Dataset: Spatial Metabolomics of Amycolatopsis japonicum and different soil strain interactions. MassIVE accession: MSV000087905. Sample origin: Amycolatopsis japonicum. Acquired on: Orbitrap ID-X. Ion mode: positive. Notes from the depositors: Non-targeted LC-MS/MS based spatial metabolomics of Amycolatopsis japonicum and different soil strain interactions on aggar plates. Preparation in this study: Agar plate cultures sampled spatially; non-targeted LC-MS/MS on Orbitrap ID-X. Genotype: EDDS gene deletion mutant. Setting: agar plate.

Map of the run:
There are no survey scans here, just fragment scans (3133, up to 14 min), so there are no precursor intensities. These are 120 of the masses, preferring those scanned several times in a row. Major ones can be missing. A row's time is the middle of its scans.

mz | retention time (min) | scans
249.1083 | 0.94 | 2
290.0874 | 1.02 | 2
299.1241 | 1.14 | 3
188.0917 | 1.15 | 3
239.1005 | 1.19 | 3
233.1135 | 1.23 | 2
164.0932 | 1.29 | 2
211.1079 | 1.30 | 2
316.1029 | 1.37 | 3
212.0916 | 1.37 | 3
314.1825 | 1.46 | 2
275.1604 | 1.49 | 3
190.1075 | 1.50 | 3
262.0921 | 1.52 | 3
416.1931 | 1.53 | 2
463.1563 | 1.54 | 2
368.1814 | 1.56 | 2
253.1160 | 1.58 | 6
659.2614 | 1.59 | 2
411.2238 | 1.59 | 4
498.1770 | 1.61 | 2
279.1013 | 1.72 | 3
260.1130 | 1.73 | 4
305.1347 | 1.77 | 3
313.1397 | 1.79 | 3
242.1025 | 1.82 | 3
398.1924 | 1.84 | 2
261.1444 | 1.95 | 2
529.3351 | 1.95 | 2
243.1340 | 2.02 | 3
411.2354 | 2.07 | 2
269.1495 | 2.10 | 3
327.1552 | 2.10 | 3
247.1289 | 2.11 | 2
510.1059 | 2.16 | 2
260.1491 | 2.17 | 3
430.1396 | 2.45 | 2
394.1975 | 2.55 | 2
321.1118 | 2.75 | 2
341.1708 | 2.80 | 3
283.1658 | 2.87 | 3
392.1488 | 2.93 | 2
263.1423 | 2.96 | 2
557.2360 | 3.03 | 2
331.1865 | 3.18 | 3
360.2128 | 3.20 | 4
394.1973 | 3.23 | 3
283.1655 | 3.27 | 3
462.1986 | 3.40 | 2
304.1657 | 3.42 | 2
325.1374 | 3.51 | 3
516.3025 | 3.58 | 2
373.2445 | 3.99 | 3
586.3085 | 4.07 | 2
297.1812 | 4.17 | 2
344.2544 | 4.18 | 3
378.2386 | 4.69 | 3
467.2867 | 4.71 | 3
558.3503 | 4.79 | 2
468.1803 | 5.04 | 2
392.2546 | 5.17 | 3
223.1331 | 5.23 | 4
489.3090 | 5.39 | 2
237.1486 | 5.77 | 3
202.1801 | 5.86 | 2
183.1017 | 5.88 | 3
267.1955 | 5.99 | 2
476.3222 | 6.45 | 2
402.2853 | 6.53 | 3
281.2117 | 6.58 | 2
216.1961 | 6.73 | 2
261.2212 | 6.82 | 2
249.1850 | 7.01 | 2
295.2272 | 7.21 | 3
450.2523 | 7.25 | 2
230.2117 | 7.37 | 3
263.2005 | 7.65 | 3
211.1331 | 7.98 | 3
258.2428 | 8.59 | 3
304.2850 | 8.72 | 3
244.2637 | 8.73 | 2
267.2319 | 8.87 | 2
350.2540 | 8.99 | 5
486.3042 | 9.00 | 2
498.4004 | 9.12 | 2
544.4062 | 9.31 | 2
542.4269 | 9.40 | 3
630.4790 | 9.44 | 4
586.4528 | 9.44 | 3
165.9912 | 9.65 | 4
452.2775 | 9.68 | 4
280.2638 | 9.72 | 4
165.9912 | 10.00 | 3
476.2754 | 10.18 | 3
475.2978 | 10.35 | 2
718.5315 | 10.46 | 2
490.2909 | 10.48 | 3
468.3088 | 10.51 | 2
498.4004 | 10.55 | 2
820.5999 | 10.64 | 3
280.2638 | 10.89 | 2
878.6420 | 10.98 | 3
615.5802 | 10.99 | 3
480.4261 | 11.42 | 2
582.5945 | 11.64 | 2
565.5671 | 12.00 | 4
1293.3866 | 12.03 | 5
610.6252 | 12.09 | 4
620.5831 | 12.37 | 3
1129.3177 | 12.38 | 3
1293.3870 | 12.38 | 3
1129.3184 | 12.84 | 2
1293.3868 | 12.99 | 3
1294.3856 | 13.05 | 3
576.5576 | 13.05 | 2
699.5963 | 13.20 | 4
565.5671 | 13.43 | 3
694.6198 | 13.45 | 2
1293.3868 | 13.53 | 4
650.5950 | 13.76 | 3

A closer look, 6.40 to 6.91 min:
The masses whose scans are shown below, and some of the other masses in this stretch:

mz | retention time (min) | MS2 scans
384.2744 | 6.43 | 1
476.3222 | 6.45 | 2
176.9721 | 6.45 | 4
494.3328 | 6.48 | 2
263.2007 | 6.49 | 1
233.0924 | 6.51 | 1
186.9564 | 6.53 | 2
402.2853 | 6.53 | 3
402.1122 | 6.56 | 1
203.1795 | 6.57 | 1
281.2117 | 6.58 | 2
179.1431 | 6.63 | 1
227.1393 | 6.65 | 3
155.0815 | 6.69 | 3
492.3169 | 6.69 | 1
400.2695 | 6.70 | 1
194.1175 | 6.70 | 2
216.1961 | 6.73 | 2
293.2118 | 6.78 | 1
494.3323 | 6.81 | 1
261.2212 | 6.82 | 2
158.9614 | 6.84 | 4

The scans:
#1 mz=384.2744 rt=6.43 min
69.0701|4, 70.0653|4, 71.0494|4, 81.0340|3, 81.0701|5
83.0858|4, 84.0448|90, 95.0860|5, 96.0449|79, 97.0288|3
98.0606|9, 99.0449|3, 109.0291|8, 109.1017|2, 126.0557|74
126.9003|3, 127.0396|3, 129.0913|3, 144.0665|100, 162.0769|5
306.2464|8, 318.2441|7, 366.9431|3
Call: The ion is C21H38NO5+. Confidence 0.95. Class: Organooxygen compounds.

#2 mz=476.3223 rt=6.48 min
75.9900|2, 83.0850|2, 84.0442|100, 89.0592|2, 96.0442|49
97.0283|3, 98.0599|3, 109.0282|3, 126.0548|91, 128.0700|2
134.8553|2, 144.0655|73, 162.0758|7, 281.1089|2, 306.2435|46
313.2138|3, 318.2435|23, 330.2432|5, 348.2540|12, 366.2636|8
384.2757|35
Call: Ion C24H46NO8+, likely [M+H]+ of C24H45NO8; structure open. Confidence 0.83. Class: Organooxygen compounds.

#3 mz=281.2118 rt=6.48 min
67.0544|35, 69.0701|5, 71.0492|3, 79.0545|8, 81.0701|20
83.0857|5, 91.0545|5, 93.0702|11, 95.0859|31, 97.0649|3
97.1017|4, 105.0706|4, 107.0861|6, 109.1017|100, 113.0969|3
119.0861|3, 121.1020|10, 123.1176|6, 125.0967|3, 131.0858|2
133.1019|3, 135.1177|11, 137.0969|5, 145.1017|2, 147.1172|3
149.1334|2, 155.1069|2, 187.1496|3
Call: The ion is C17H29O3+. Confidence 0.98.

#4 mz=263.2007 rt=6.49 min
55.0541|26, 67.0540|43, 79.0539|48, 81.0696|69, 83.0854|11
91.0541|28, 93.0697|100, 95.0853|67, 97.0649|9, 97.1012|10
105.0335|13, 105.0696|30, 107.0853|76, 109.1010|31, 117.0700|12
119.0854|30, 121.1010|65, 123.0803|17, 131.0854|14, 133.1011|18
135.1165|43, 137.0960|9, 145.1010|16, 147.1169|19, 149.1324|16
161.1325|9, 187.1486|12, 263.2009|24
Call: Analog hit: FA 18:3;O | [M+H-H2O]+ | delta -14.0157 | -CH2. 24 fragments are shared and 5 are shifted. Ion formula C17H27O2+. The scaffold is a hypothesis.

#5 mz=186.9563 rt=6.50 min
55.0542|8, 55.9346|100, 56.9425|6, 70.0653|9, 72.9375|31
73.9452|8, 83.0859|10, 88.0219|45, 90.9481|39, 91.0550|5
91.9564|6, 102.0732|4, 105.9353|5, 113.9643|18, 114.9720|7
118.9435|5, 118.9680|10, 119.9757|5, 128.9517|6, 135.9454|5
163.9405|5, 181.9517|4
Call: Likely inorganic or metal-containing ion. Confidence 0.80.

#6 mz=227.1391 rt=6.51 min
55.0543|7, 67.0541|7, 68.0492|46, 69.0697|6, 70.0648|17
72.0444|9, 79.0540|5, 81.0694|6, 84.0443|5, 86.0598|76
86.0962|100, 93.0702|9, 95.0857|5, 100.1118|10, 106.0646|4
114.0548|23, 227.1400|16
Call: Tentatively cyclo(L-Leu-L-4-Hyp), CC(C)CC1NC(=O)C2CC(O)CN2C1=O or a related isomer (C11H18N2O3, [M+H]+). Confidence 0.70. Class: Carboxylic acids and derivatives.
Structure candidates for C11H18N2O3 [M+H]+, most likely first: cyclo(L-Leu-L-4-Hyp), CC(C)CC1NC(=O)C2CC(O)CN2C1=O: 0.42; CC(C)CC1NC(=O)C2C(O)CCN2C1=O: 0.26; CCC(C)C1NC(=O)C2C(O)CCN2C1=O: 0.05; CCC(C)C1NC(=O)C2CCC(O)N2C1=O: 0.04; CC(C)CC1N=C(O)C2CCC(O)N2C1=O: 0.03; not listed: 0.20

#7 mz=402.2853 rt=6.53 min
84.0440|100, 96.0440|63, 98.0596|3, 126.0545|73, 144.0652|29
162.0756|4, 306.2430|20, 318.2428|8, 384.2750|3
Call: The ion is C21H40NO6+. Confidence 1.00. Class: Organooxygen compounds.

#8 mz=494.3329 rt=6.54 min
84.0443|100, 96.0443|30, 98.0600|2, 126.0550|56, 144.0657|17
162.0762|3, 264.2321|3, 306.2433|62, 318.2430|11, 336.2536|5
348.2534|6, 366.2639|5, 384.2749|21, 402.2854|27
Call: Ion formula probably C24H48NO9+. Confidence 0.64.

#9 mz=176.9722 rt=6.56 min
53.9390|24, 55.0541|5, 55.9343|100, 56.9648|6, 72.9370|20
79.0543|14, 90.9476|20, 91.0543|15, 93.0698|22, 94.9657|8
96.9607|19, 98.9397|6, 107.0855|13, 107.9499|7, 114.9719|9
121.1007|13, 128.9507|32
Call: Likely inorganic or metal-containing ion. Confidence 0.80.

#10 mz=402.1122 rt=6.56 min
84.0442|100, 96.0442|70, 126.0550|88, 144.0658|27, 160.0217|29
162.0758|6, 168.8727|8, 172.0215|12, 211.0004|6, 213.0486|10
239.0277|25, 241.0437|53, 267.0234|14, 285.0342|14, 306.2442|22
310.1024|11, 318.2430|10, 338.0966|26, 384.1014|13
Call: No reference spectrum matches. Formula candidates: C13H21N3NaO10+, score 0.09. Mass differences fit H2O to 384.1014, CH2O2 + H2O to 338.0966. Low-mass fragments fit 144.0658 C6H10NO3+, 126.0550 C6H8NO2+, 96.0442 C5H6NO+, 84.0442 C4H6NO+. Commonly read as 84.0442 (glutamate or glutamine fragment), though other structures fit.

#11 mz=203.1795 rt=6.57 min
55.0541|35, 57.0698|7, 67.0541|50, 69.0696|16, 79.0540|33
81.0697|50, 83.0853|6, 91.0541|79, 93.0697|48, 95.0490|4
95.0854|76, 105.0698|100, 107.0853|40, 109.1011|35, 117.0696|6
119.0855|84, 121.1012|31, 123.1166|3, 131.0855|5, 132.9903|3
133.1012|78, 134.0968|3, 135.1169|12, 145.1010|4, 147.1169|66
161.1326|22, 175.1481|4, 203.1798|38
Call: The ion is C15H23+. Confidence 1.00.

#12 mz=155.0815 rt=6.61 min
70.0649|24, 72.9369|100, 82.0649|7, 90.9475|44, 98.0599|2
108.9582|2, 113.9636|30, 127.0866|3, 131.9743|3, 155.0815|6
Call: Ion formula probably C7H11N2O2+. Much of the strong signal is not assigned to this ion.

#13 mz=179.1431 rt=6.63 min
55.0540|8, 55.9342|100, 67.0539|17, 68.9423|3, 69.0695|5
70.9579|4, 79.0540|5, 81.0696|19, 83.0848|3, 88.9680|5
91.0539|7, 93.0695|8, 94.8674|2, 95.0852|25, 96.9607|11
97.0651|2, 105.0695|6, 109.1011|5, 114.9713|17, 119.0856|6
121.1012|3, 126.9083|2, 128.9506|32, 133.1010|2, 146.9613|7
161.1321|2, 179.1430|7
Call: Ion C12H19O+, likely [M+H]+ of C12H18O; structure open. Much of the strong signal is not assigned to this ion.

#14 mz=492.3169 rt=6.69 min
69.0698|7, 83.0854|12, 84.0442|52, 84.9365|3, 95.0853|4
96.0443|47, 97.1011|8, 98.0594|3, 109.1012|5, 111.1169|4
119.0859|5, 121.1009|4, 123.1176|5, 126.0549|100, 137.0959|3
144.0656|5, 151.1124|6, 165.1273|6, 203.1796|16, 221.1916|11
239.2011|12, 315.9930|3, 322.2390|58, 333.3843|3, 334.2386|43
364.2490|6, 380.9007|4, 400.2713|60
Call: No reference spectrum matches. Formula: undetermined. Low-mass fragments fit 126.0549 C6H8NO2+, 97.1011 C7H13+, 96.0443 C5H6NO+, 84.0442 C4H6NO+, 83.0854 C6H11+. Commonly read as 84.0442 (glutamate or glutamine fragment), though other structures fit.

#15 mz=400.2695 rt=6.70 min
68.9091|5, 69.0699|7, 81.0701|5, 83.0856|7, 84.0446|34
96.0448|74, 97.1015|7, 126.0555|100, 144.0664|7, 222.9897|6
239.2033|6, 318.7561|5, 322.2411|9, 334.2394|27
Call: The ion is C21H38NO6+. Confidence 0.97.

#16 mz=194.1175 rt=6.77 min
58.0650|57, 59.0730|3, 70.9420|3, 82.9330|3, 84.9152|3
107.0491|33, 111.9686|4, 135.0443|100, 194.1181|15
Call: [M]+ of C11H16NO2; best candidate, uncertain: (4-carboxyphenyl)methyl-trimethylazanium, C[N+](C)(C)Cc1ccc(C(=O)O)cc1. Confidence 0.58.
Structure candidates for C11H16NO2 [M]+, most likely first: (4-carboxyphenyl)methyl-trimethylazanium, C[N+](C)(C)Cc1ccc(C(=O)O)cc1: 0.58; (3-carboxyphenyl)methyl-trimethylazanium, C[N+](C)(C)Cc1cccc(C(=O)O)c1: 0.06; not listed: 0.36

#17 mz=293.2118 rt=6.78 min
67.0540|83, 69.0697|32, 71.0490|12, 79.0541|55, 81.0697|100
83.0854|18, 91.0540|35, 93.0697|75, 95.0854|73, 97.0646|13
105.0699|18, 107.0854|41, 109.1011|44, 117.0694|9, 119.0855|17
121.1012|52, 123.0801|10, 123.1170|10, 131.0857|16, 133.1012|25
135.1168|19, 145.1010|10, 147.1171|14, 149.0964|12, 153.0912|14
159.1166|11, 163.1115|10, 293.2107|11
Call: The ion is C18H29O3+. Confidence 1.00. Class: Fatty Acyls.

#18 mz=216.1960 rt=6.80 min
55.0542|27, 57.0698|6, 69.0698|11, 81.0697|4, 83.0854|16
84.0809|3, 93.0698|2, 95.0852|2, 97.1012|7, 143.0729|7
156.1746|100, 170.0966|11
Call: Tentatively 3-aminododecanoic acid, CCCCCCCCCC(N)CC(=O)O or a related isomer (C12H25NO2, [M+H]+). Confidence 0.60. Class: Carboxylic acids and derivatives.

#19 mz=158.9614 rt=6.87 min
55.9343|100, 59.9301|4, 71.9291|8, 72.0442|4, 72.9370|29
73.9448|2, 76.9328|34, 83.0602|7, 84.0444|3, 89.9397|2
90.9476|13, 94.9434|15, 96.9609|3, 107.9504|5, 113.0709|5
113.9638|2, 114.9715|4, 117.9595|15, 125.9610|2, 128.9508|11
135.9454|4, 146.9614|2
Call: Likely salt cluster ion. Confidence 0.80.

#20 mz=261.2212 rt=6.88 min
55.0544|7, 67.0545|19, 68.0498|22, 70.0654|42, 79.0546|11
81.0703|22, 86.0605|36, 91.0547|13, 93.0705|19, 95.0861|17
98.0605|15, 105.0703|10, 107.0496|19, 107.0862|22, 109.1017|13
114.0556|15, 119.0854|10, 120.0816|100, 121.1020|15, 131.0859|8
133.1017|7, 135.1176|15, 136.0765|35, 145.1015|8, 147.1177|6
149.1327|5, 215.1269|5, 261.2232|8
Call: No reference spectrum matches. Formula: undetermined. Low-mass fragments fit 107.0496 C7H7O+, 93.0705 C7H9+, 91.0547 C7H7+, 81.0703 C6H9+, 67.0545 C5H7+.

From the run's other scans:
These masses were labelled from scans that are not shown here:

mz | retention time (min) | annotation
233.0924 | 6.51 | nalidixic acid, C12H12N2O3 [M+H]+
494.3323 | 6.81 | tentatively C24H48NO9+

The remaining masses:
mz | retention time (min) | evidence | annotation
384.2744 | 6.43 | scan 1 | C21H38NO5+
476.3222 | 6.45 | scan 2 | probably C24H45NO8 [M+H]+
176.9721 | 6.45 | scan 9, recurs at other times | probably an inorganic or metal-containing ion (perhaps background, or a peak's tail)
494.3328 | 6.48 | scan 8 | tentatively C24H48NO9+
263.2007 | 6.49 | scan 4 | C17H27O2+
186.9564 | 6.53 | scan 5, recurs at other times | probably an inorganic or metal-containing ion (perhaps background, or a peak's tail)
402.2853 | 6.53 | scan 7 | C21H40NO6+
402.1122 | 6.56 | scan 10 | unknown
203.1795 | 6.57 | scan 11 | C15H23+
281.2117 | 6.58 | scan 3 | C17H29O3+
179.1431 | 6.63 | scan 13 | probably C12H18O [M+H]+ (the spectrum may be mixed)
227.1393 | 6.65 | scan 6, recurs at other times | tentatively cyclo(L-Leu-L-4-Hyp) or an isomer, C11H18N2O3 [M+H]+ (perhaps background, or a peak's tail)
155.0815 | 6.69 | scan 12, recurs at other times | tentatively C7H11N2O2+ (the spectrum may be mixed) (perhaps background, or a peak's tail)
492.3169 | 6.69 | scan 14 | unknown
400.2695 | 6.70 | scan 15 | C21H38NO6+
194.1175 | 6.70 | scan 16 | tentatively (4-carboxyphenyl)methyl-trimethylazanium, C11H16NO2 [M]+, usually a lab contaminant
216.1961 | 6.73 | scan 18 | tentatively 3-aminododecanoic acid or an isomer, C12H25NO2 [M+H]+
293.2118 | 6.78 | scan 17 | C18H29O3+
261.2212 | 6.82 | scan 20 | unknown
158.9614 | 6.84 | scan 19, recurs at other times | probably a salt cluster ion (perhaps background, or a peak's tail)